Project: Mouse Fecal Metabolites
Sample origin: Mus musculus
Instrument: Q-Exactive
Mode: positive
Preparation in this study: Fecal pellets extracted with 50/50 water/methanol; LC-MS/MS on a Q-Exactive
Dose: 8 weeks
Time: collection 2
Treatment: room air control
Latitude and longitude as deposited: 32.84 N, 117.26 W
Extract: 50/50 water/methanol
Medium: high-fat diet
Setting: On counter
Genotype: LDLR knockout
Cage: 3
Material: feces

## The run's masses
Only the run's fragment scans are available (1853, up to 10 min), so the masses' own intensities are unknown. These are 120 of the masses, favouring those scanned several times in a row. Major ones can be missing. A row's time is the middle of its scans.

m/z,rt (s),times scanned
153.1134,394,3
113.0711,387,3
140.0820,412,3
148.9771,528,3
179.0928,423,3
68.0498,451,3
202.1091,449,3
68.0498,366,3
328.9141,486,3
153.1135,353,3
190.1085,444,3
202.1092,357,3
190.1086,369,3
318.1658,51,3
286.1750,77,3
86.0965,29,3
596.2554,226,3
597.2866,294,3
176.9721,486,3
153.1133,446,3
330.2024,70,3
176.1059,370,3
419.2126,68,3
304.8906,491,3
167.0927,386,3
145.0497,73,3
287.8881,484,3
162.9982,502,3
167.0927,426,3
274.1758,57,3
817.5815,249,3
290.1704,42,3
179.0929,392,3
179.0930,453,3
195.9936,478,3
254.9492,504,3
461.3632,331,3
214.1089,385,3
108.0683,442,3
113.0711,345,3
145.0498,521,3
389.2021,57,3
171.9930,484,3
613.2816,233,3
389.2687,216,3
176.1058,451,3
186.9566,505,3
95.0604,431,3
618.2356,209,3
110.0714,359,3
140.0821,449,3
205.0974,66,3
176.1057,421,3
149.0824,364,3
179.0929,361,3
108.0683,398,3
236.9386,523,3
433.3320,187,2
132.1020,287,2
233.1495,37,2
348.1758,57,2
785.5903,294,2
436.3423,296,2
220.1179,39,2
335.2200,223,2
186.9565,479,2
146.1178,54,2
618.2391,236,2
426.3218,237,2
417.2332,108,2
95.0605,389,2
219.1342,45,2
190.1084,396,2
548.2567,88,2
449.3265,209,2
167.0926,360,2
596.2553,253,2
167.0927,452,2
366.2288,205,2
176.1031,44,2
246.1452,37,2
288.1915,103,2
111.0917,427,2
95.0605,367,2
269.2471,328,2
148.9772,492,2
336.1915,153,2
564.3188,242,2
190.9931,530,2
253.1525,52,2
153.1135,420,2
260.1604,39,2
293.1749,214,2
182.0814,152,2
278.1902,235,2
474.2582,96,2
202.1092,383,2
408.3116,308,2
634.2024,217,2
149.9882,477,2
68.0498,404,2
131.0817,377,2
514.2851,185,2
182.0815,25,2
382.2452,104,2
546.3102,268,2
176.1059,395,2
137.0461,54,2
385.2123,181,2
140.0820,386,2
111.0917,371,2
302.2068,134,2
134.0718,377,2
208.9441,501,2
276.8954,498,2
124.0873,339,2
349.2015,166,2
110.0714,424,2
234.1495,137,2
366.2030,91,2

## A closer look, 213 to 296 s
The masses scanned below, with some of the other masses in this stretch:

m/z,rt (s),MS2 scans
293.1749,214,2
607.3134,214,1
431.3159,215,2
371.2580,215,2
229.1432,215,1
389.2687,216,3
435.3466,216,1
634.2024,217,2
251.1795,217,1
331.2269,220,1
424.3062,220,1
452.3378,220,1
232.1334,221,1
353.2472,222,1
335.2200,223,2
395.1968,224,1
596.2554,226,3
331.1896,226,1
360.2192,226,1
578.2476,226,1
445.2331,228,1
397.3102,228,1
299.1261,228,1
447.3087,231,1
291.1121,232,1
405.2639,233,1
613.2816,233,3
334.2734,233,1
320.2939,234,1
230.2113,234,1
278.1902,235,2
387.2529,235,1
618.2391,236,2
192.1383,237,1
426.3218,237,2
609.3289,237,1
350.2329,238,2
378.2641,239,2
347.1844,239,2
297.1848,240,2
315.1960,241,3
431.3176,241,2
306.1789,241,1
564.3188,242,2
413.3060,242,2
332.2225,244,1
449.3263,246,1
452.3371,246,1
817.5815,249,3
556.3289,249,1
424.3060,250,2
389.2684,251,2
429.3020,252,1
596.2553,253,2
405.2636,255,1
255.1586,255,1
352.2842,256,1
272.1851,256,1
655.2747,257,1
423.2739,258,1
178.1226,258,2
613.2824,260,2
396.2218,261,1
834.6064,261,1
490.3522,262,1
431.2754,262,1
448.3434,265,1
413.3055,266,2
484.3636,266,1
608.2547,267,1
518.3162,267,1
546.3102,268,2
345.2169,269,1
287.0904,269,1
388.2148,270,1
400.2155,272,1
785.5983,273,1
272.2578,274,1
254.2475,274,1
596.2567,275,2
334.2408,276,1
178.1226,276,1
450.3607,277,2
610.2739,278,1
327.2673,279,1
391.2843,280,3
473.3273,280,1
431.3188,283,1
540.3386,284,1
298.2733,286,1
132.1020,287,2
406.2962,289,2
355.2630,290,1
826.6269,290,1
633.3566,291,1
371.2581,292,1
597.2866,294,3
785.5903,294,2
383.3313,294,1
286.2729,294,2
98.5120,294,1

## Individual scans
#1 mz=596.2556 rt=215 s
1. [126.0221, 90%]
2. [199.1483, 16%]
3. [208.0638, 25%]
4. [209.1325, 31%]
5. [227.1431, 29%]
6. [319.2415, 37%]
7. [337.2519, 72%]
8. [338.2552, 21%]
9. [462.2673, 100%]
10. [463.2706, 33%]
[M+H]+ of C26H45NO10S2; a weak lead is 3-Sulfocholyltaurine, CC(CCC(=O)NCCS(=O)(=O)O)C1CCC2C3C(O)CC4CC(OS(=O)(=O)O)CCC4(C)C3CC(O)C12C or something close to it. Class: Steroids and steroid derivatives.
Peak formulas, by exact mass: m/z 462.2673 C22H40NO9+ (loss of C4H6OS2); m/z 337.2519 C24H33O+; m/z 319.2415 C24H31+; m/z 227.1431 C16H19O+; m/z 209.1325 C16H17+; m/z 208.0638 C7H14NO4S+; m/z 199.1483 C15H19+; m/z 126.0221 C2H8NO3S+
Structure candidates for C26H45NO10S2 [M+H]+, most likely first: 3-Sulfocholyltaurine, CC(CCC(=O)NCCS(=O)(=O)O)C1CCC2C3C(O)CC4CC(OS(=O)(=O)O)CCC4(C)C3CC(O)C12C, p=0.40; CC(CCC(=O)NCCS(=O)(=O)O)C1CCC2C3C(OS(=O)(=O)O)CC4CC(O)CCC4(C)C3CC(O)C12C, p=0.13; CC(CCC(=O)NCCS(=O)(=O)O)C1CCC2C3C(OS(=O)(=O)O)C(O)C4CC(O)CCC4(C)C3CCC12C, p=0.06; something else, p=0.41

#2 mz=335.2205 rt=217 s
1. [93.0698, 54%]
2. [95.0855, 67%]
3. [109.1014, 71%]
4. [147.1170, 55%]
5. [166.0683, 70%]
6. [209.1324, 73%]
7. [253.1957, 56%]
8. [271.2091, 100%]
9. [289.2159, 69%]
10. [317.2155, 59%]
Neutral losses: CH2O2 to 289.2159. By mass alone: 147.1170 C11H15+, 109.1014 C8H13+, 95.0855 C7H11+, 93.0698 C7H9+. No confident formula. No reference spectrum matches.

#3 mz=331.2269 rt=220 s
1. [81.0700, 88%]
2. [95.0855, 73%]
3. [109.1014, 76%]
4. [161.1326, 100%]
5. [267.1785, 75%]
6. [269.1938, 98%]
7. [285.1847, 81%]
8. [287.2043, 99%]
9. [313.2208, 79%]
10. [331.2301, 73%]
Ion formula C21H31O3+; adduct and structure open.
Peak formulas, by exact mass: m/z 331.2301 C21H31O3+ (precursor); m/z 285.1847 C19H25O2+ (loss of C2H6O); m/z 161.1326 C12H17+ (loss of C9H14O3); m/z 109.1014 C8H13+; m/z 95.0855 C7H11+; m/z 81.0700 C6H9+

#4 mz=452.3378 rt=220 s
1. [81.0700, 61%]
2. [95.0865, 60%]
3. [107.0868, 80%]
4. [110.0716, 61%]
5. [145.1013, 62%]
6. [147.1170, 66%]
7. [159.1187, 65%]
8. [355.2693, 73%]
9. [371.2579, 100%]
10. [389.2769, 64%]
Ion formula C26H46NO5+; adduct and structure open.
Peak formulas, by exact mass: m/z 371.2579 C24H35O3+; m/z 147.1170 C11H15+; m/z 145.1013 C11H13+; m/z 95.0865 C7H11+; m/z 81.0700 C6H9+

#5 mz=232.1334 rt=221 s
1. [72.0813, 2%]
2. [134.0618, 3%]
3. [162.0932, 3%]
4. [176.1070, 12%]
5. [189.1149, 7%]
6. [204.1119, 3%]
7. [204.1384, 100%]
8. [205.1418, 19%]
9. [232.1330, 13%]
Ion formula C14H18NO2+; adduct and structure open.
Peak formulas, by exact mass: m/z 232.1330 C14H18NO2+ (precursor); m/z 204.1384 C13H18NO+ (loss of CO); m/z 176.1070 C11H14NO+ (loss of C3H4O)

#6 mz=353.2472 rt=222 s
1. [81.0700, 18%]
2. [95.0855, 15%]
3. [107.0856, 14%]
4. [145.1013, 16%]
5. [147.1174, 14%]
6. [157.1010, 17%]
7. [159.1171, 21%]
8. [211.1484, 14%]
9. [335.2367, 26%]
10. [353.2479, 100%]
Ion formula C24H33O2+; adduct and structure open. Class: Steroids and steroid derivatives. Possibly formed in the source.
Peak formulas, by exact mass: m/z 353.2479 C24H33O2+ (precursor); m/z 335.2367 C24H31O+ (loss of H2O); m/z 211.1484 C16H19+ (loss of C8H14O2); m/z 159.1171 C12H15+ (loss of C12H18O2); m/z 157.1010 C12H13+ (loss of C12H20O2); m/z 147.1174 C11H15+; m/z 145.1013 C11H13+; m/z 107.0856 C8H11+; m/z 95.0855 C7H11+; m/z 81.0700 C6H9+

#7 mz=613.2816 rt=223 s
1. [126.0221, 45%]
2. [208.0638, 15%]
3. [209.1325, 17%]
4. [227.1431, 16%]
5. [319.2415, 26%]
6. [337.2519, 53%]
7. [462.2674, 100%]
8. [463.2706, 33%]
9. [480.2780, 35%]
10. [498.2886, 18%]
[M+NH4]+ of C26H45NO10S2; a weak lead is 3-Sulfocholyltaurine, CC(CCC(=O)NCCS(=O)(=O)O)C1CCC2C3C(O)CC4CC(OS(=O)(=O)O)CCC4(C)C3CC(O)C12C or something close to it. Class: Steroids and steroid derivatives.
Peak formulas, by exact mass: m/z 480.2780 C22H42NO10+ (loss of C4H7NS2); m/z 462.2674 C22H40NO9+ (loss of C4H9NOS2); m/z 227.1431 C16H19O+; m/z 208.0638 C7H14NO4S+; m/z 126.0221 C2H8NO3S+
Structure candidates for C26H45NO10S2 [M+NH4]+, most likely first: 3-Sulfocholyltaurine, CC(CCC(=O)NCCS(=O)(=O)O)C1CCC2C3C(O)CC4CC(OS(=O)(=O)O)CCC4(C)C3CC(O)C12C, p=0.28; CC(CCC(=O)NCCS(=O)(=O)O)C1CCC2C3C(OS(=O)(=O)O)CC4CC(O)CCC4(C)C3CC(O)C12C, p=0.14; CC(CCC(=O)NCCS(=O)(=O)O)C1CCC2C3C(O)CC4CC(O)CCC4(C)C3CC(OS(=O)(=O)O)C12C (in silico), p=0.03; something else, p=0.55

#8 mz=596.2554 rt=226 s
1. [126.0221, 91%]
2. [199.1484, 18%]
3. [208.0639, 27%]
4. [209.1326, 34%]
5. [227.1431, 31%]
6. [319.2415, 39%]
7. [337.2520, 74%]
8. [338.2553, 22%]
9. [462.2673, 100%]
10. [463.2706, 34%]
[M+H]+ of C26H45NO10S2; a weak lead is 3-Sulfocholyltaurine, CC(CCC(=O)NCCS(=O)(=O)O)C1CCC2C3C(O)CC4CC(OS(=O)(=O)O)CCC4(C)C3CC(O)C12C or something close to it. Class: Steroids and steroid derivatives.
Peak formulas, by exact mass: m/z 462.2673 C22H40NO9+ (loss of C4H6OS2); m/z 337.2520 C24H33O+; m/z 319.2415 C24H31+; m/z 227.1431 C16H19O+; m/z 209.1326 C16H17+; m/z 208.0639 C7H14NO4S+; m/z 199.1484 C15H19+; m/z 126.0221 C2H8NO3S+
Structure candidates for C26H45NO10S2 [M+H]+, most likely first: 3-Sulfocholyltaurine, CC(CCC(=O)NCCS(=O)(=O)O)C1CCC2C3C(O)CC4CC(OS(=O)(=O)O)CCC4(C)C3CC(O)C12C, p=0.40; CC(CCC(=O)NCCS(=O)(=O)O)C1CCC2C3C(OS(=O)(=O)O)CC4CC(O)CCC4(C)C3CC(O)C12C, p=0.13; CC(CCC(=O)NCCS(=O)(=O)O)C1CCC2C3C(OS(=O)(=O)O)C(O)C4CC(O)CCC4(C)C3CCC12C, p=0.06; something else, p=0.41

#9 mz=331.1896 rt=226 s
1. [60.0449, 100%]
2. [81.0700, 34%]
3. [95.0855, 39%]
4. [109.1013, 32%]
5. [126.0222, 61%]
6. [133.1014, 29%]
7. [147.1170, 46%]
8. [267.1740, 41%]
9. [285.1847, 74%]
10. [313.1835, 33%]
Ion formula C20H27O4+; adduct and structure open.
Peak formulas, by exact mass: m/z 285.1847 C19H25O2+ (loss of CH2O2); m/z 267.1740 C19H23O+ (loss of CH2O2 + H2O); m/z 147.1170 C11H15+ (loss of C9H12O4); m/z 133.1014 C10H13+ (loss of C10H14O4); m/z 109.1013 C8H13+; m/z 95.0855 C7H11+; m/z 81.0700 C6H9+

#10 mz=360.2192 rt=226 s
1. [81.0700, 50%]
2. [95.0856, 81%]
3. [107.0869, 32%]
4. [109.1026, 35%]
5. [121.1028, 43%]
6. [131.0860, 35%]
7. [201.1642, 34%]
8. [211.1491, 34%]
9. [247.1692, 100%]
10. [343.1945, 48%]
Tentative composition C18H34NO4S+.
Peak formulas, by exact mass: m/z 343.1945 C18H31O4S+ (loss of NH3); m/z 247.1692 C16H23O2+; m/z 211.1491 C16H19+; m/z 201.1642 C15H21+; m/z 131.0860 C10H11+; m/z 95.0856 C7H11+; m/z 81.0700 C6H9+

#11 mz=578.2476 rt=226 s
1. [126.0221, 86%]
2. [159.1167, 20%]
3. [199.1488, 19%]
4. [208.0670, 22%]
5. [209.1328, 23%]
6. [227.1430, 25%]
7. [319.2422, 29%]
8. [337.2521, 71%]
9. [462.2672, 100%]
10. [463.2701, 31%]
Appears at about the same time as scan 1, and the two masses fit one molecule, C26H45NO10S2, as [M+H]+ there and [M+H-H2O]+ here. [M+H-H2O]+ of C26H45NO10S2; a weak lead is 3-Sulfocholyltaurine, CC(CCC(=O)NCCS(=O)(=O)O)C1CCC2C3C(O)CC4CC(OS(=O)(=O)O)CCC4(C)C3CC(O)C12C or something close to it. Class: Steroids and steroid derivatives.
Peak formulas, by exact mass: m/z 462.2672 C22H40NO9+ (loss of C4H4S2); m/z 337.2521 C24H33O+; m/z 319.2422 C24H31+; m/z 227.1430 C16H19O+; m/z 209.1328 C16H17+; m/z 199.1488 C15H19+; m/z 159.1167 C12H15+; m/z 126.0221 C2H8NO3S+
Structure candidates, most likely first: 3-Sulfocholyltaurine, CC(CCC(=O)NCCS(=O)(=O)O)C1CCC2C3C(O)CC4CC(OS(=O)(=O)O)CCC4(C)C3CC(O)C12C as [M+H-H2O]+, p=0.20; CC(CCC(=O)NCCS(=O)(=O)O)C1CCC2C3C(OS(=O)(=O)O)CC4CC(O)CCC4(C)C3CC(O)C12C as [M+H-H2O]+, p=0.07; CC(CCC(=O)NCCS(=O)(=O)O)C1CCC2C3C(O)C=C4CC(OS(=O)(=O)O)CCC4(C)C3CCC12C as [M+H]+, p=0.06; something else, p=0.67

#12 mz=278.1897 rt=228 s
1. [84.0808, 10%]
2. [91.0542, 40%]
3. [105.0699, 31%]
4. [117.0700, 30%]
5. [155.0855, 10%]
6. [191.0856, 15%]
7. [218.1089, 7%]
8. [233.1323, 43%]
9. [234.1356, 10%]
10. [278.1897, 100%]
Level 2: Amitriptyline | C20H23N | [M+H]+ | CN(C)CCC=C1c2ccccc2CCc2ccccc21. Compound class: Benzenoids > Dibenzocycloheptenes.
Peak formulas, by exact mass: m/z 278.1897 C20H24N+ (precursor); m/z 233.1323 C18H17+ (loss of C2H7N); m/z 218.1089 C17H14+•; m/z 191.0856 C15H11+ (loss of C5H13N); m/z 155.0855 C12H11+ (loss of C8H13N); m/z 117.0700 C9H9+ (loss of C11H15N); m/z 105.0699 C8H9+ (loss of C12H15N); m/z 91.0542 C7H7+ benzyl/tropylium; m/z 84.0808 C5H10N+ (loss of C15H14)

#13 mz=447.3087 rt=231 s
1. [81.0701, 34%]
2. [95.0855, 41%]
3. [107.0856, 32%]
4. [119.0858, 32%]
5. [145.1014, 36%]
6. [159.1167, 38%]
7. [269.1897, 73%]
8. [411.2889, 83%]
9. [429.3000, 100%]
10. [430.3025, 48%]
Level 3: related to the [M+H-H2O]+ ion of cholic acid, CC(CCC(=O)O)C1CCC2C3C(O)CC4CC(O)CCC4(C)C3CC(O)C12C, with +C3H4O (+56.0262 Da). 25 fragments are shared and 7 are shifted. That gives C27H43O5+. The link is tentative.
Peak formulas, by exact mass: m/z 429.3000 C27H41O4+ (loss of H2O); m/z 411.2889 C27H39O3+ (loss of 2 H2O); m/z 269.1897 C19H25O+ (loss of C8H18O4); m/z 159.1167 C12H15+; m/z 145.1014 C11H13+; m/z 119.0858 C9H11+; m/z 107.0856 C8H11+; m/z 95.0855 C7H11+; m/z 81.0701 C6H9+

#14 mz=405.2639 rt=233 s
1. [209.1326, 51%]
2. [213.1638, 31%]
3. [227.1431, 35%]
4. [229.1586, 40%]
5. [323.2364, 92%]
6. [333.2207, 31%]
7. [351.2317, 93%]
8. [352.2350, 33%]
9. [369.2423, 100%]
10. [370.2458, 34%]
Ion C24H37O5+, likely [M+H]+ of C24H36O5; structure open. Class: Steroids and steroid derivatives.
Peak formulas, by exact mass: m/z 369.2423 C24H33O3+ (loss of 2 H2O); m/z 351.2317 C24H31O2+ (loss of 3 H2O); m/z 333.2207 C24H29O+; m/z 323.2364 C23H31O+; m/z 229.1586 C16H21O+ (loss of C8H16O4); m/z 227.1431 C16H19O+ (loss of C8H18O4); m/z 213.1638 C16H21+ (loss of C8H16O5); m/z 209.1326 C16H17+
Structure candidates for C24H36O5 [M+H]+, most likely first: 7beta-hydroxy-3,12-dioxo-5beta-cholan-24-oate, CC(CCC(=O)O)C1CCC2C3C(O)CC4CC(=O)CCC4(C)C3CC(=O)C12C, p=0.15; 3alpha-Hydroxy-11,12-dioxo-5beta-cholan-24-oic Acid, CC(CCC(=O)O)C1CCC2C3CCC4CC(O)CCC4(C)C3C(=O)C(=O)C12C, p=0.05; something else, p=0.80

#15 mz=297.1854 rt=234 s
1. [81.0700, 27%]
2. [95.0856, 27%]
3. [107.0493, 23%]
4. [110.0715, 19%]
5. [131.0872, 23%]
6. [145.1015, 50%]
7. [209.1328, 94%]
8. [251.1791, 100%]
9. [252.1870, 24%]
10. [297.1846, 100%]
Ion formula C20H25O2+; adduct and structure open.
Peak formulas, by exact mass: m/z 297.1846 C20H25O2+ (precursor); m/z 252.1870 C19H24+•; m/z 251.1791 C19H23+ (loss of CH2O2); m/z 209.1328 C16H17+ (loss of C4H8O2); m/z 145.1015 C11H13+ (loss of C9H12O2); m/z 107.0493 C7H7O+ (loss of C13H18O); m/z 95.0856 C7H11+; m/z 81.0700 C6H9+

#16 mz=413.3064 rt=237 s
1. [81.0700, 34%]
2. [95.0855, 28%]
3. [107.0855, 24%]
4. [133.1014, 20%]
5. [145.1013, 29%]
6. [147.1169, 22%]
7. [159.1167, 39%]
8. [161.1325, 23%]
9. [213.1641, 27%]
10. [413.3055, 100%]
Ion formula C27H41O3+; adduct and structure open. Class: Steroids and steroid derivatives.
Peak formulas, by exact mass: m/z 413.3055 C27H41O3+ (precursor); m/z 213.1641 C16H21+; m/z 161.1325 C12H17+; m/z 159.1167 C12H15+; m/z 147.1169 C11H15+; m/z 145.1013 C11H13+; m/z 133.1014 C10H13+; m/z 107.0855 C8H11+; m/z 95.0855 C7H11+; m/z 81.0700 C6H9+

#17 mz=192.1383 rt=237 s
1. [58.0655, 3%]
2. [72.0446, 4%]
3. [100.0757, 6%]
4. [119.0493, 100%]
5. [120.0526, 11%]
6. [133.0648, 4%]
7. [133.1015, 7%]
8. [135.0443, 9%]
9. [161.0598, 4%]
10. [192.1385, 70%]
Ion formula C12H18NO+; adduct and structure open. Class: Benzene and substituted derivatives.
Peak formulas, by exact mass: m/z 192.1385 C12H18NO+ (precursor); m/z 133.1015 C10H13+ (loss of C2H5NO); m/z 119.0493 C8H7O+ (loss of C4H11N); m/z 100.0757 C5H10NO+ (loss of C7H8)

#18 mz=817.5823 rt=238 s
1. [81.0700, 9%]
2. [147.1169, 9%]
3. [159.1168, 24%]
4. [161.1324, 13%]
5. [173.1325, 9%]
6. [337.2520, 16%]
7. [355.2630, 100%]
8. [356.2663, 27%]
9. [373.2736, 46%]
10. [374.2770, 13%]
Ion formula C48H81O10+; adduct and structure open. Class: Steroids and steroid derivatives.
Peak formulas, by exact mass: m/z 373.2736 C24H37O3+; m/z 355.2630 C24H35O2+; m/z 337.2520 C24H33O+; m/z 173.1325 C13H17+; m/z 161.1324 C12H17+; m/z 159.1168 C12H15+; m/z 147.1169 C11H15+; m/z 81.0700 C6H9+

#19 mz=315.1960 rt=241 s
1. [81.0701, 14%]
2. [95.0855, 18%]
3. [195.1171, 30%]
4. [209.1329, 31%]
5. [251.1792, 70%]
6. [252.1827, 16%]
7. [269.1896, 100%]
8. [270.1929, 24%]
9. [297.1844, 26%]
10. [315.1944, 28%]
Level 3: related to the [M+H-H2O]+ ion of 7-hydroxy-1,4a-dimethyl-9-oxo-7-propan-2-yl-2,3,4,4b,5,6,10,10a-octahydrophenanthrene-1-carboxylic acid, CC(C)C1(O)C=C2C(=O)CC3C(C)(C(=O)O)CCCC3(C)C2CC1, with -H2 (-2.0157 Da). 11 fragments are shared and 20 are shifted. Ion formula C20H27O3+. The scaffold is a hypothesis.
Peak formulas, by exact mass: m/z 315.1944 C20H27O3+ (precursor); m/z 297.1844 C20H25O2+ (loss of H2O); m/z 269.1896 C19H25O+ (loss of CH2O2); m/z 251.1792 C19H23+ (loss of CH2O2 + H2O); m/z 209.1329 C16H17+ (loss of C4H10O3); m/z 195.1171 C15H15+ (loss of C5H12O3); m/z 95.0855 C7H11+; m/z 81.0701 C6H9+

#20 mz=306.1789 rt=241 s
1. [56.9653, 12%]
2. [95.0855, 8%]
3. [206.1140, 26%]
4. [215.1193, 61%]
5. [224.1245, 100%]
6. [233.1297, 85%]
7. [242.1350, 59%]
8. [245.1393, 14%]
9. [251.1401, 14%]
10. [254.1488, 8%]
By mass alone: 95.0855 C7H11+. No confident formula. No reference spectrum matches.

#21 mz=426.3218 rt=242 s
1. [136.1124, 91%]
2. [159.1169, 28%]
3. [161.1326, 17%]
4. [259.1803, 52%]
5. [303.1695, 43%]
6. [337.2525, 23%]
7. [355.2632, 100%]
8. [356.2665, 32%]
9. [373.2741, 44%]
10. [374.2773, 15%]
Ion formula C24H44NO5+; adduct and structure open. Class: Steroids and steroid derivatives.
Peak formulas, by exact mass: m/z 373.2741 C24H37O3+ (loss of 2 H2O + NH3); m/z 355.2632 C24H35O2+; m/z 337.2525 C24H33O+; m/z 161.1326 C12H17+; m/z 159.1169 C12H15+

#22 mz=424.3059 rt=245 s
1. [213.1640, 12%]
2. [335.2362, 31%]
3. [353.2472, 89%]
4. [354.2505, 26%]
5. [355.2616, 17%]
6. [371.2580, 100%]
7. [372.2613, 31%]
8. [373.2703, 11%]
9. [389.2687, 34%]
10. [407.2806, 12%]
[M+NH4]+ of C24H38O5; probably 3-alpha-7-beta-12-keto, CC(CCC(=O)O)C1CCC2C3C(O)CC4CC(O)CCC4(C)C3CC(=O)C12C or a near isomer. Class: Steroids and steroid derivatives.
Peak formulas, by exact mass: m/z 407.2806 C24H39O5+ (loss of NH3); m/z 389.2687 C24H37O4+ (loss of H2O + NH3); m/z 371.2580 C24H35O3+ (loss of 2 H2O + NH3); m/z 353.2472 C24H33O2+; m/z 335.2362 C24H31O+; m/z 213.1640 C16H21+
Structure candidates for C24H38O5 [M+NH4]+, most likely first: 3-alpha-7-beta-12-keto, CC(CCC(=O)O)C1CCC2C3C(O)CC4CC(O)CCC4(C)C3CC(=O)C12C, p=0.46; CC(CCC(=O)O)C1CCC2C3C(=O)C(O)C4CC(O)CCC4(C)C3CCC12C, p=0.05; 3alpha,12beta-Dihydroxy-11-oxo-5beta-cholan-24-oic Acid, CC(CCC(=O)O)C1CCC2C3CCC4CC(O)CCC4(C)C3C(=O)C(O)C12C, p=0.04; CC(CCC(=O)O)C1CCC2C3OC(=O)CC4CC(O)CCC4(C)C3CCC12C, p=0.03; CC(CCC(=O)O)C1CC(=O)C2C3CCC4CC(O)CCC4(C)C3CC(O)C12C, p=0.03; something else, p=0.39

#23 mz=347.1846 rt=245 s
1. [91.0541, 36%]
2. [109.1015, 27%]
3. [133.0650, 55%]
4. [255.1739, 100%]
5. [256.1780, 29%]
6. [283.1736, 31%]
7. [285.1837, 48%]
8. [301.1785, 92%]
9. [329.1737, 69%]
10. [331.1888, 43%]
Ion C20H27O5+, likely [M+H]+ of C20H26O5; structure open.
Peak formulas, by exact mass: m/z 329.1737 C20H25O4+ (loss of H2O); m/z 301.1785 C19H25O3+ (loss of CH2O2); m/z 285.1837 C19H25O2+ (loss of CH2O3); m/z 255.1739 C18H23O+ (loss of C2H4O4); m/z 133.0650 C9H9O+; m/z 109.1015 C8H13+; m/z 91.0541 C7H7+

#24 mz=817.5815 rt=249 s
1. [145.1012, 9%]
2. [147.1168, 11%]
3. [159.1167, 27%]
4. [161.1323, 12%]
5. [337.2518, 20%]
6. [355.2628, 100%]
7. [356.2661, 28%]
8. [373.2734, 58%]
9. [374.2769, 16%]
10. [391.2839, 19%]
Ion formula C48H81O10+; adduct and structure open. Class: Steroids and steroid derivatives.
Peak formulas, by exact mass: m/z 391.2839 C24H39O4+; m/z 373.2734 C24H37O3+; m/z 355.2628 C24H35O2+; m/z 337.2518 C24H33O+; m/z 161.1323 C12H17+; m/z 159.1167 C12H15+; m/z 147.1168 C11H15+; m/z 145.1012 C11H13+

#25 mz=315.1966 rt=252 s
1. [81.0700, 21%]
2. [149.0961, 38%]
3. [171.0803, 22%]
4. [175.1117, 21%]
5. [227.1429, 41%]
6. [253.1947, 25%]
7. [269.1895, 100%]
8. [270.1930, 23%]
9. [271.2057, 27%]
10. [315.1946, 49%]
Ion formula C20H27O3+; adduct and structure open.
Peak formulas, by exact mass: m/z 315.1946 C20H27O3+ (precursor); m/z 271.2057 C19H27O+ (loss of CO2); m/z 269.1895 C19H25O+ (loss of CH2O2); m/z 253.1947 C19H25+ (loss of CH2O3); m/z 227.1429 C16H19O+ (loss of C4H8O2); m/z 175.1117 C12H15O+ (loss of C8H12O2); m/z 171.0803 C12H11O+ (loss of C8H16O2); m/z 149.0961 C10H13O+ (loss of C10H14O2); m/z 81.0700 C6H9+
Structure candidates for C20H26O3 [M+H]+, most likely first: CC(C)c1ccc2c(c1)C(=O)CC1C(C)(C(=O)O)CCCC21C, p=0.06; 12-Oxograndiflorenic acid, C=C1CC23CCC4C(C)(C(=O)O)CCCC4(C)C2=CC(=O)C1C3, p=0.04; something else, p=0.90

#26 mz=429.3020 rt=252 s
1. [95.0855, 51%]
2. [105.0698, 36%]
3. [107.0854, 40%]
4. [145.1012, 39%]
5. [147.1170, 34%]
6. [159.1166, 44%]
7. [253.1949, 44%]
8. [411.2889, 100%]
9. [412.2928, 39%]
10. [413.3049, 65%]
Level 3: related to the [M+H-2H2O]+ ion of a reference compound, COC(=O)C(CO)CCCC(C)C1CCC2C3C(O)CC4CC(O)CCC4(C)C3CC(O)C12C, with -CH4 (-16.0313 Da). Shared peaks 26, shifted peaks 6. That gives C27H41O4+. The link is tentative.
Peak formulas, by exact mass: m/z 411.2889 C27H39O3+ (loss of H2O); m/z 253.1949 C19H25+ (loss of C8H16O4); m/z 159.1166 C12H15+; m/z 147.1170 C11H15+; m/z 145.1012 C11H13+; m/z 107.0854 C8H11+; m/z 105.0698 C8H9+; m/z 95.0855 C7H11+

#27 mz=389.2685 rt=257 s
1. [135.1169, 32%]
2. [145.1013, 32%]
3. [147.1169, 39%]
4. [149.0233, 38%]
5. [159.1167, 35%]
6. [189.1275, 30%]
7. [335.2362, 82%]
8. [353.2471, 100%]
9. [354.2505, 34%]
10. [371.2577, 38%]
This mass peaks at the same time as that of scan 22, and the two masses fit one molecule, C24H38O5, as [M+NH4]+ there and [M+H-H2O]+ here. That would make the ion C24H37O4+.
Peak formulas, by exact mass: m/z 371.2577 C24H35O3+ (loss of H2O); m/z 353.2471 C24H33O2+ (loss of 2 H2O); m/z 335.2362 C24H31O+ (loss of 3 H2O); m/z 189.1275 C13H17O+; m/z 159.1167 C12H15+; m/z 149.0233 C8H5O3+; m/z 147.1169 C11H15+; m/z 145.1013 C11H13+; m/z 135.1169 C10H15+

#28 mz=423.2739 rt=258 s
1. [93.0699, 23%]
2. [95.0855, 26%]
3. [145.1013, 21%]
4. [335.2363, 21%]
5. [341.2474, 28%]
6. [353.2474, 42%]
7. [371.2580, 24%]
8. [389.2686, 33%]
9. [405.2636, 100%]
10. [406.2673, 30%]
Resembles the [M+H]+ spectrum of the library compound (CC(CCC(=O)O)C1CCC2C3C(=O)C(O)C4CC(O)CCC4(C)C3CCC12C, m/z 407.2792); the precursor differs by +O. 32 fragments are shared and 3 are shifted. That gives C24H38O6 ([M+H]+). The formula is firmer than the structure.
Peak formulas, by exact mass: m/z 405.2636 C24H37O5+ (loss of H2O); m/z 341.2474 C23H33O2+; m/z 145.1013 C11H13+; m/z 95.0855 C7H11+; m/z 93.0699 C7H9+

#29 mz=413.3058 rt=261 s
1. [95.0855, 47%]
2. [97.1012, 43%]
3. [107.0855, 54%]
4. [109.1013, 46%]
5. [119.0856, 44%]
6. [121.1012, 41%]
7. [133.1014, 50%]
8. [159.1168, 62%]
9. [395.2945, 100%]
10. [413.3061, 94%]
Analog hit: 9-acetyl-17-hydroxy-10,14-dimethyl-20-oxahexacyclo[11.9.0.0<2,10>.0<4,9>.0<14, 19>.0<19,21>]docosane | CC(=O)C12CCCCC1CC1C3CC4OC45CC(O)CCC5(C)C3CCC12C | [M+H-H2O]+ | delta +44.0262 | +C2H4O. 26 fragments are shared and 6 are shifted. Ion formula C27H41O3+. The link is tentative.
Peak formulas, by exact mass: m/z 413.3061 C27H41O3+ (precursor); m/z 395.2945 C27H39O2+ (loss of H2O); m/z 159.1168 C12H15+; m/z 133.1014 C10H13+; m/z 121.1012 C9H13+; m/z 119.0856 C9H11+; m/z 109.1013 C8H13+; m/z 107.0855 C8H11+; m/z 95.0855 C7H11+

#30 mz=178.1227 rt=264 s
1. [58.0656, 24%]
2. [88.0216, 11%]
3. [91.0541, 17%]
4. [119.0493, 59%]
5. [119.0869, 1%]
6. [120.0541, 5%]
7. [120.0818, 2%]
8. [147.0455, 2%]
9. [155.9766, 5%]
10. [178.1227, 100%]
Ion formula C11H16NO+; adduct and structure open.
Peak formulas, by exact mass: m/z 178.1227 C11H16NO+ (precursor); m/z 119.0493 C8H7O+ (loss of C3H9N); m/z 91.0541 C7H7+ (loss of C4H9NO); m/z 58.0656 C3H8N+ (loss of C8H8O)
Structure candidates for C11H16NO [M]+, most likely first: (3-formylphenyl)methyl-trimethylazanium, C[N+](C)(C)Cc1cccc(C=O)c1, p=0.28; (2-formylphenyl)methyl-trimethylazanium, C[N+](C)(C)Cc1ccccc1C=O, p=0.27; trimethyl(phenacyl)azanium, C[N+](C)(C)CC(=O)c1ccccc1, p=0.16; (4-formylphenyl)methyl-trimethylazanium, C[N+](C)(C)Cc1ccc(C=O)cc1, p=0.04; something else, p=0.25

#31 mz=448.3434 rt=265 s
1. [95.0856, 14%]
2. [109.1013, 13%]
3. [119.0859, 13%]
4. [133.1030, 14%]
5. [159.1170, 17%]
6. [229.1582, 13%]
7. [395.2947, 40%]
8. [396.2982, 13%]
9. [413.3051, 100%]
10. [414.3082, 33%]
[M+NH4]+ of C27H42O4; a weak lead is CC(CCCC(C)C1CCC2C3C(O)CC4=CC(=O)CCC4(C)C3CCC12C)C(=O)O or something close to it. Class: Steroids and steroid derivatives.
Peak formulas, by exact mass: m/z 413.3051 C27H41O3+ (loss of H2O + NH3); m/z 395.2947 C27H39O2+ (loss of 2 H2O + NH3); m/z 229.1582 C16H21O+; m/z 159.1170 C12H15+; m/z 119.0859 C9H11+; m/z 109.1013 C8H13+; m/z 95.0856 C7H11+
Structure candidates for C27H42O4 [M+NH4]+, most likely first: CC(CCCC(C)C1CCC2C3C(O)CC4=CC(=O)CCC4(C)C3CCC12C)C(=O)O, p=0.28; something else, p=0.72

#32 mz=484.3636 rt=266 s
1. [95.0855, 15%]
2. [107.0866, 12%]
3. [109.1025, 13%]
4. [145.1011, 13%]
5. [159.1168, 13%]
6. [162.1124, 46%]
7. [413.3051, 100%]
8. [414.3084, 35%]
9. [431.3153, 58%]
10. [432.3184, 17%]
Ion formula C27H50NO6+; adduct and structure open. Class: Steroids and steroid derivatives.
Peak formulas, by exact mass: m/z 431.3153 C27H43O4+ (loss of 2 H2O + NH3); m/z 413.3051 C27H41O3+; m/z 162.1124 C7H16NO3+; m/z 159.1168 C12H15+; m/z 145.1011 C11H13+; m/z 107.0866 C8H11+; m/z 95.0855 C7H11+

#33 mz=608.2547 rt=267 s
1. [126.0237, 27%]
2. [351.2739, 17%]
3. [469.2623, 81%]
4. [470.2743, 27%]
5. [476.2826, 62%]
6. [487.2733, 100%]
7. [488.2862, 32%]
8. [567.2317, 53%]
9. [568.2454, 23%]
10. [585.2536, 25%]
No confident formula. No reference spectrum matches.

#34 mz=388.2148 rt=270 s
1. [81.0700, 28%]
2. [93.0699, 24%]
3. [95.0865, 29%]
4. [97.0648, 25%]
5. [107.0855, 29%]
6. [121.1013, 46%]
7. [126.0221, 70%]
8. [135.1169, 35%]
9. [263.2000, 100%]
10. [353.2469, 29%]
Tentative composition C19H34NO5S+.
Peak formulas, by exact mass: m/z 263.2000 C17H27O2+ (loss of C2H7NO3S); m/z 135.1169 C10H15+; m/z 126.0221 C2H8NO3S+; m/z 121.1013 C9H13+; m/z 107.0855 C8H11+; m/z 97.0648 C6H9O+; m/z 95.0865 C7H11+; m/z 93.0699 C7H9+; m/z 81.0700 C6H9+

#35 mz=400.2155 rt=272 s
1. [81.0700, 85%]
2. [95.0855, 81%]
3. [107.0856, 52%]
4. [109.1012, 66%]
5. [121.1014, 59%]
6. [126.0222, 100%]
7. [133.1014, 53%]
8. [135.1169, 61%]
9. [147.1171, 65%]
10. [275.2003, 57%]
C20H34NO5S+ fits the precursor's mass; [M+H]+ of C20H33NO5S. Structure not assigned.
Peak formulas, by exact mass: m/z 275.2003 C18H27O2+ (loss of C2H7NO3S); m/z 147.1171 C11H15+; m/z 135.1169 C10H15+; m/z 133.1014 C10H13+; m/z 126.0222 C2H8NO3S+; m/z 121.1014 C9H13+; m/z 109.1012 C8H13+; m/z 107.0856 C8H11+; m/z 95.0855 C7H11+; m/z 81.0700 C6H9+

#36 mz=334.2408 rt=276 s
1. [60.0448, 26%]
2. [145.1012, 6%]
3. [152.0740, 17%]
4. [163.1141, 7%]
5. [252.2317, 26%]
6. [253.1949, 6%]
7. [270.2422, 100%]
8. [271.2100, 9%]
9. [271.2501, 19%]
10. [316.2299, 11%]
Ion C17H36NO3S+, likely [M+H]+ of C17H35NO3S; structure open.
Peak formulas, by exact mass: m/z 316.2299 C17H34NO2S+ (loss of H2O); m/z 271.2100 C16H31OS+ (loss of CH5NO2); m/z 270.2422 C16H32NO2+ (loss of CH4OS); m/z 252.2317 C16H30NO+; m/z 152.0740 C5H14NO2S+ (loss of C12H22O); m/z 145.1012 C11H13+; m/z 60.0448 C2H6NO+
Structure candidates for C17H35NO3S [M+H]+, most likely first: CCCCCCCCCCCC(=O)NC(CO)CCS(C)=O (in silico), p=0.19; something else, p=0.81

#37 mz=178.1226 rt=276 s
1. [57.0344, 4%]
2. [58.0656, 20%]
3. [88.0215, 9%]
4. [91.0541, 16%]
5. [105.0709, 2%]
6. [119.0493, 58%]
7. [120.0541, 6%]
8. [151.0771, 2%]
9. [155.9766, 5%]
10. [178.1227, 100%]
Ion formula C11H16NO+; adduct and structure open.
Peak formulas, by exact mass: m/z 178.1227 C11H16NO+ (precursor); m/z 119.0493 C8H7O+ (loss of C3H9N); m/z 91.0541 C7H7+ (loss of C4H9NO); m/z 58.0656 C3H8N+ (loss of C8H8O); m/z 57.0344 C3H5O+ (loss of C8H11N)
Structure candidates for C11H16NO [M]+, most likely first: (3-formylphenyl)methyl-trimethylazanium, C[N+](C)(C)Cc1cccc(C=O)c1, p=0.28; (2-formylphenyl)methyl-trimethylazanium, C[N+](C)(C)Cc1ccccc1C=O, p=0.27; trimethyl(phenacyl)azanium, C[N+](C)(C)CC(=O)c1ccccc1, p=0.16; (4-formylphenyl)methyl-trimethylazanium, C[N+](C)(C)Cc1ccc(C=O)cc1, p=0.04; something else, p=0.25

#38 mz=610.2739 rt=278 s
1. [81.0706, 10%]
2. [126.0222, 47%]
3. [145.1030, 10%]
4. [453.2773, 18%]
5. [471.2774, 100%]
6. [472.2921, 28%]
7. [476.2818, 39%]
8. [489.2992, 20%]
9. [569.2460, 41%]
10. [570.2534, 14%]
By mass alone: 81.0706 C6H9+. No confident formula. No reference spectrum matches.

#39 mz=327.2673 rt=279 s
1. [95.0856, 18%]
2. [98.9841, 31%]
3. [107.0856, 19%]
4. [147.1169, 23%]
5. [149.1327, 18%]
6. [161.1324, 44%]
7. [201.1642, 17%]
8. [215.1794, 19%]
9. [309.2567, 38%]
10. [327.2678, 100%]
Ion formula C23H35O+; adduct and structure open.
Peak formulas, by exact mass: m/z 327.2678 C23H35O+ (precursor); m/z 309.2567 C23H33+ (loss of H2O); m/z 215.1794 C16H23+ (loss of C7H12O); m/z 201.1642 C15H21+ (loss of C8H14O); m/z 161.1324 C12H17+ (loss of C11H18O); m/z 149.1327 C11H17+ (loss of C12H18O); m/z 147.1169 C11H15+ (loss of C12H20O); m/z 107.0856 C8H11+; m/z 95.0856 C7H11+

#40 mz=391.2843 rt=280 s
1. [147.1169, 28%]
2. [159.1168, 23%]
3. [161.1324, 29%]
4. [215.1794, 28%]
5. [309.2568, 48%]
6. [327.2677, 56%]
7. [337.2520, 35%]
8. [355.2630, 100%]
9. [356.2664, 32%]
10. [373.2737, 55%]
[M+H]+, C24H38O4, CC(CCC(=O)O)C1CCC2C3CCC4CC(O)CCC4(C)C3CC(=O)C12C, 12-Ketolithocholic acid [level 2]. (Lipids and lipid-like molecules > Steroids and steroid derivatives).
Peak formulas, by exact mass: m/z 373.2737 C24H37O3+ (loss of H2O); m/z 355.2630 C24H35O2+ (loss of 2 H2O); m/z 337.2520 C24H33O+ (loss of 3 H2O); m/z 327.2677 C23H35O+ (loss of CH2O2 + H2O); m/z 309.2568 C23H33+; m/z 215.1794 C16H23+ (loss of C8H16O4); m/z 161.1324 C12H17+; m/z 159.1168 C12H15+; m/z 147.1169 C11H15+

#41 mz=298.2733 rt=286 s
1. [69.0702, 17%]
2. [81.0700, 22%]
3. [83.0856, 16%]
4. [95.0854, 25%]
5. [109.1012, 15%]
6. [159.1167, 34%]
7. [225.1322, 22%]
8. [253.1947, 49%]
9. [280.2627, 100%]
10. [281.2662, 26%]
Ion C18H36NO2+, likely [M+H]+ of C18H35NO2; structure open.
Peak formulas, by exact mass: m/z 280.2627 C18H34NO+ (loss of H2O); m/z 159.1167 C12H15+; m/z 109.1012 C8H13+ (loss of C10H23NO2); m/z 95.0854 C7H11+; m/z 83.0856 C6H11+; m/z 81.0700 C6H9+; m/z 69.0702 C5H9+

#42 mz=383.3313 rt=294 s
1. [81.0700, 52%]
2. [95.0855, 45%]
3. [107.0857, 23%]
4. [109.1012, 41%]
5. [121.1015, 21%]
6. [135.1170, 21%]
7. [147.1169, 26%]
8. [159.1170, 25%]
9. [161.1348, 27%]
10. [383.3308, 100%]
C27H44O2, seen as [M+H-H2O]+. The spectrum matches 24-oxocholesterol (LMST01010133), CC(C)C(=O)CCC(C)C1CCC2C3CC=C4CC(O)CCC4(C)C3CCC12C (MSI level 2). (Lipids and lipid-like molecules / Steroids and steroid derivatives).
Peak formulas, by exact mass: m/z 383.3308 C27H43O+ (precursor); m/z 159.1170 C12H15+; m/z 147.1169 C11H15+; m/z 135.1170 C10H15+; m/z 121.1015 C9H13+; m/z 109.1012 C8H13+; m/z 107.0857 C8H11+; m/z 95.0855 C7H11+; m/z 81.0700 C6H9+

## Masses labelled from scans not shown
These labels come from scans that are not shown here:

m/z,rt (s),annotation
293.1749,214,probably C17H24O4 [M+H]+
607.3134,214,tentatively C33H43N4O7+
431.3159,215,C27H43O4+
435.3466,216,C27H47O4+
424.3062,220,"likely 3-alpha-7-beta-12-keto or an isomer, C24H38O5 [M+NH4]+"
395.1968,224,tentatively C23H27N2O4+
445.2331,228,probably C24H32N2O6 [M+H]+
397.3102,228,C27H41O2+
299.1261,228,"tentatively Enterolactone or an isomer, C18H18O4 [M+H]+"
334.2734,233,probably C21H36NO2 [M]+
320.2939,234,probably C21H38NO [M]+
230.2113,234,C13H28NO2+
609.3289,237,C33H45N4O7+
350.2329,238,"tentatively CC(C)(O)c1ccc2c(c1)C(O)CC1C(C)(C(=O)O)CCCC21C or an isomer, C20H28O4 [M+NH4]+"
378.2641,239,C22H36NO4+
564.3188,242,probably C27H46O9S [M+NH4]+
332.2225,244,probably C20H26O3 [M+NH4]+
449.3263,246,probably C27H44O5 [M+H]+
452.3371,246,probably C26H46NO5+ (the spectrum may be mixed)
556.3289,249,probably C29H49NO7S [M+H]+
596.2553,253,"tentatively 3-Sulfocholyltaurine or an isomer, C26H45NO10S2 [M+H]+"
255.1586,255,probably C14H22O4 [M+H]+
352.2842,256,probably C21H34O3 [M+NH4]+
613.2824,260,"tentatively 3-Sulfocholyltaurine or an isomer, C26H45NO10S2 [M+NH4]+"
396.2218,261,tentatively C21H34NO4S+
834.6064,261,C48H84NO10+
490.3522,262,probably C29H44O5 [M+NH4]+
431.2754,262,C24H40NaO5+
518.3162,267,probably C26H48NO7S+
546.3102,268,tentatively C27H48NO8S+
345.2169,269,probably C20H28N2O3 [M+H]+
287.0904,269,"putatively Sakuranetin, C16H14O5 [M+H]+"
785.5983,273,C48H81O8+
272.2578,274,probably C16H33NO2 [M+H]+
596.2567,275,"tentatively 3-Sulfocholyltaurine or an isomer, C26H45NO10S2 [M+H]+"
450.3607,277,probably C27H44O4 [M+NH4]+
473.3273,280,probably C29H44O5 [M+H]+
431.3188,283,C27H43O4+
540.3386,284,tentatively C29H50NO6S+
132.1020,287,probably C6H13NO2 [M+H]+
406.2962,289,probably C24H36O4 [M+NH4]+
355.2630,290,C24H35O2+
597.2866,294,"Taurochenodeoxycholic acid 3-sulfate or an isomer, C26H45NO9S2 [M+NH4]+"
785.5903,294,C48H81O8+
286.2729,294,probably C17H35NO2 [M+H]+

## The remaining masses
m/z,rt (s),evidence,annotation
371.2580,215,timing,probably [M+H-2H2O]+ of the molecule that gives 424.3062 (likely 3-alpha-7-beta-12-keto or an isomer)
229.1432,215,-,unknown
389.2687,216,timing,probably [M+H-H2O]+ of the molecule that gives 424.3062 (likely 3-alpha-7-beta-12-keto or an isomer)
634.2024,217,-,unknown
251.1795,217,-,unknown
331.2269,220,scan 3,C21H31O3+
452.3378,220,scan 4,C26H46NO5+
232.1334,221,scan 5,C14H18NO2+
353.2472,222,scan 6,C24H33O2+
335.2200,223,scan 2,unknown
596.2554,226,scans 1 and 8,"tentatively 3-Sulfocholyltaurine or an isomer, C26H45NO10S2 [M+H]+"
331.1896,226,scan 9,C20H27O4+
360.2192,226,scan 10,tentatively C18H34NO4S+
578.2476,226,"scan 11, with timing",probably [M+H-H2O]+ of the molecule that gives 596.2554 (tentatively 3-Sulfocholyltaurine or an isomer)
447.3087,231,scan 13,C27H43O5+
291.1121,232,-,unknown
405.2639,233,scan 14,probably C24H36O5 [M+H]+
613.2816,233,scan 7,"tentatively 3-Sulfocholyltaurine or an isomer, C26H45NO10S2 [M+NH4]+"
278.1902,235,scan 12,"putatively Amitriptyline, C20H23N [M+H]+"
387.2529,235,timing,probably [M+H-H2O]+ of the molecule that gives 405.2639 (C24H36O5)
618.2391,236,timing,probably [M+Na]+ of the molecule that gives 613.2816 (tentatively 3-Sulfocholyltaurine or an isomer)
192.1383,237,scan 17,C12H18NO+
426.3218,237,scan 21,C24H44NO5+
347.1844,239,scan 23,probably C20H26O5 [M+H]+
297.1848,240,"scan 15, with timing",probably [M+H-H2O]+ of the molecule that gives 332.2225 (C20H26O3)
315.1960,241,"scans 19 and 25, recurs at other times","C20H27O3+ (perhaps background, or a peak's tail)"
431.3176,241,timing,probably [M+H-H2O]+ of the molecule that gives 449.3263 (C27H44O5)
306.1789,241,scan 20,unknown
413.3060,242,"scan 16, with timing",probably [M+H-2H2O]+ of the molecule that gives 449.3263 (C27H44O5)
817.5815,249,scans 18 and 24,C48H81O10+
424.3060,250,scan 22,"likely 3-alpha-7-beta-12-keto or an isomer, C24H38O5 [M+NH4]+"
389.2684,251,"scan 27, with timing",probably [M+H-H2O]+ of the molecule that gives 424.3060 (likely 3-alpha-7-beta-12-keto or an isomer)
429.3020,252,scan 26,C27H41O4+
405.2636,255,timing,probably [M+H-H2O]+ of the molecule that gives 423.2739 (C24H38O6)
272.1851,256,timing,probably [M+NH4]+ of the molecule that gives 255.1586 (C14H22O4)
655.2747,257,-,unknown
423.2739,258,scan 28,probably C24H38O6 [M+H]+
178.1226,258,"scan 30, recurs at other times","C11H16NO+ (perhaps background, or a peak's tail)"
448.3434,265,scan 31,"tentatively CC(CCCC(C)C1CCC2C3C(O)CC4=CC(=O)CCC4(C)C3CCC12C)C(=O)O or an isomer, C27H42O4 [M+NH4]+"
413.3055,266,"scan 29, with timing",probably [M+H-H2O]+ of the molecule that gives 448.3434 (C27H42O4)
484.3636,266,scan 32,C27H50NO6+
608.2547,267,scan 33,unknown
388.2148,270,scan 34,tentatively C19H34NO5S+
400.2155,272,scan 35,probably C20H33NO5S [M+H]+
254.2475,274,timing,probably [M+H-H2O]+ of the molecule that gives 272.2578 (C16H33NO2)
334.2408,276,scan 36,probably C17H35NO3S [M+H]+
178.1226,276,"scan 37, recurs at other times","C11H16NO+ (perhaps background, or a peak's tail)"
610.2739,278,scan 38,unknown
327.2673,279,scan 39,C23H35O+
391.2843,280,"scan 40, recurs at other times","putatively 12-Ketolithocholic acid, C24H38O4 [M+H]+ (perhaps background, or a peak's tail)"
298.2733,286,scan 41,probably C18H35NO2 [M+H]+
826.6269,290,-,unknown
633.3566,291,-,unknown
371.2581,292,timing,probably [M+H-H2O]+ of the molecule that gives 406.2962 (C24H36O4)
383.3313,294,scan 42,"putatively 24-oxocholesterol (LMST01010133), C27H44O2 [M+H-H2O]+"
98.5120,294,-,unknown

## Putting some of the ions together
- At 220 s, 3 masses probably come from one molecule, likely 3-alpha-7-beta-12-keto or an isomer (C24H38O5): 424.3062 [M+NH4]+, 389.2687 [M+H-H2O]+ and 371.2580 [M+H-2H2O]+.
- At 226 s, 2 masses probably come from one molecule, tentatively 3-Sulfocholyltaurine or an isomer (C26H45NO10S2): 596.2554 [M+H]+ and 578.2476 [M+H-H2O]+.
- At 233 s, 2 masses probably come from one molecule, C24H36O5: 405.2639 [M+H]+ and 387.2529 [M+H-H2O]+.
- At 233 s, 2 masses probably come from one molecule, tentatively 3-Sulfocholyltaurine or an isomer (C26H45NO10S2): 613.2816 [M+NH4]+ and 618.2391 [M+Na]+.
- At 244 s, 2 masses probably come from one molecule, C20H26O3: 332.2225 [M+NH4]+ and 297.1848 [M+H-H2O]+.
- At 246 s, 3 masses probably come from one molecule, C27H44O5: 449.3263 [M+H]+, 431.3176 [M+H-H2O]+ and 413.3060 [M+H-2H2O]+.
- At 250 s, 2 masses probably come from one molecule, likely 3-alpha-7-beta-12-keto or an isomer (C24H38O5): 424.3060 [M+NH4]+ and 389.2684 [M+H-H2O]+.
- At 255 s, 2 masses probably come from one molecule, C14H22O4: 255.1586 [M+H]+ and 272.1851 [M+NH4]+.
- At 258 s, 2 masses probably come from one molecule, C24H38O6: 423.2739 [M+H]+ and 405.2636 [M+H-H2O]+.
- At 265 s, 2 masses probably come from one molecule, tentatively CC(CCCC(C)C1CCC2C3C(O)CC4=CC(=O)CCC4(C)C3CCC12C)C(=O)O or an isomer (C27H42O4): 448.3434 [M+NH4]+ and 413.3055 [M+H-H2O]+.
- At 274 s, 2 masses probably come from one molecule, C16H33NO2: 272.2578 [M+H]+ and 254.2475 [M+H-H2O]+.
- At 289 s, 2 masses probably come from one molecule, C24H36O4: 406.2962 [M+NH4]+ and 371.2581 [M+H-H2O]+.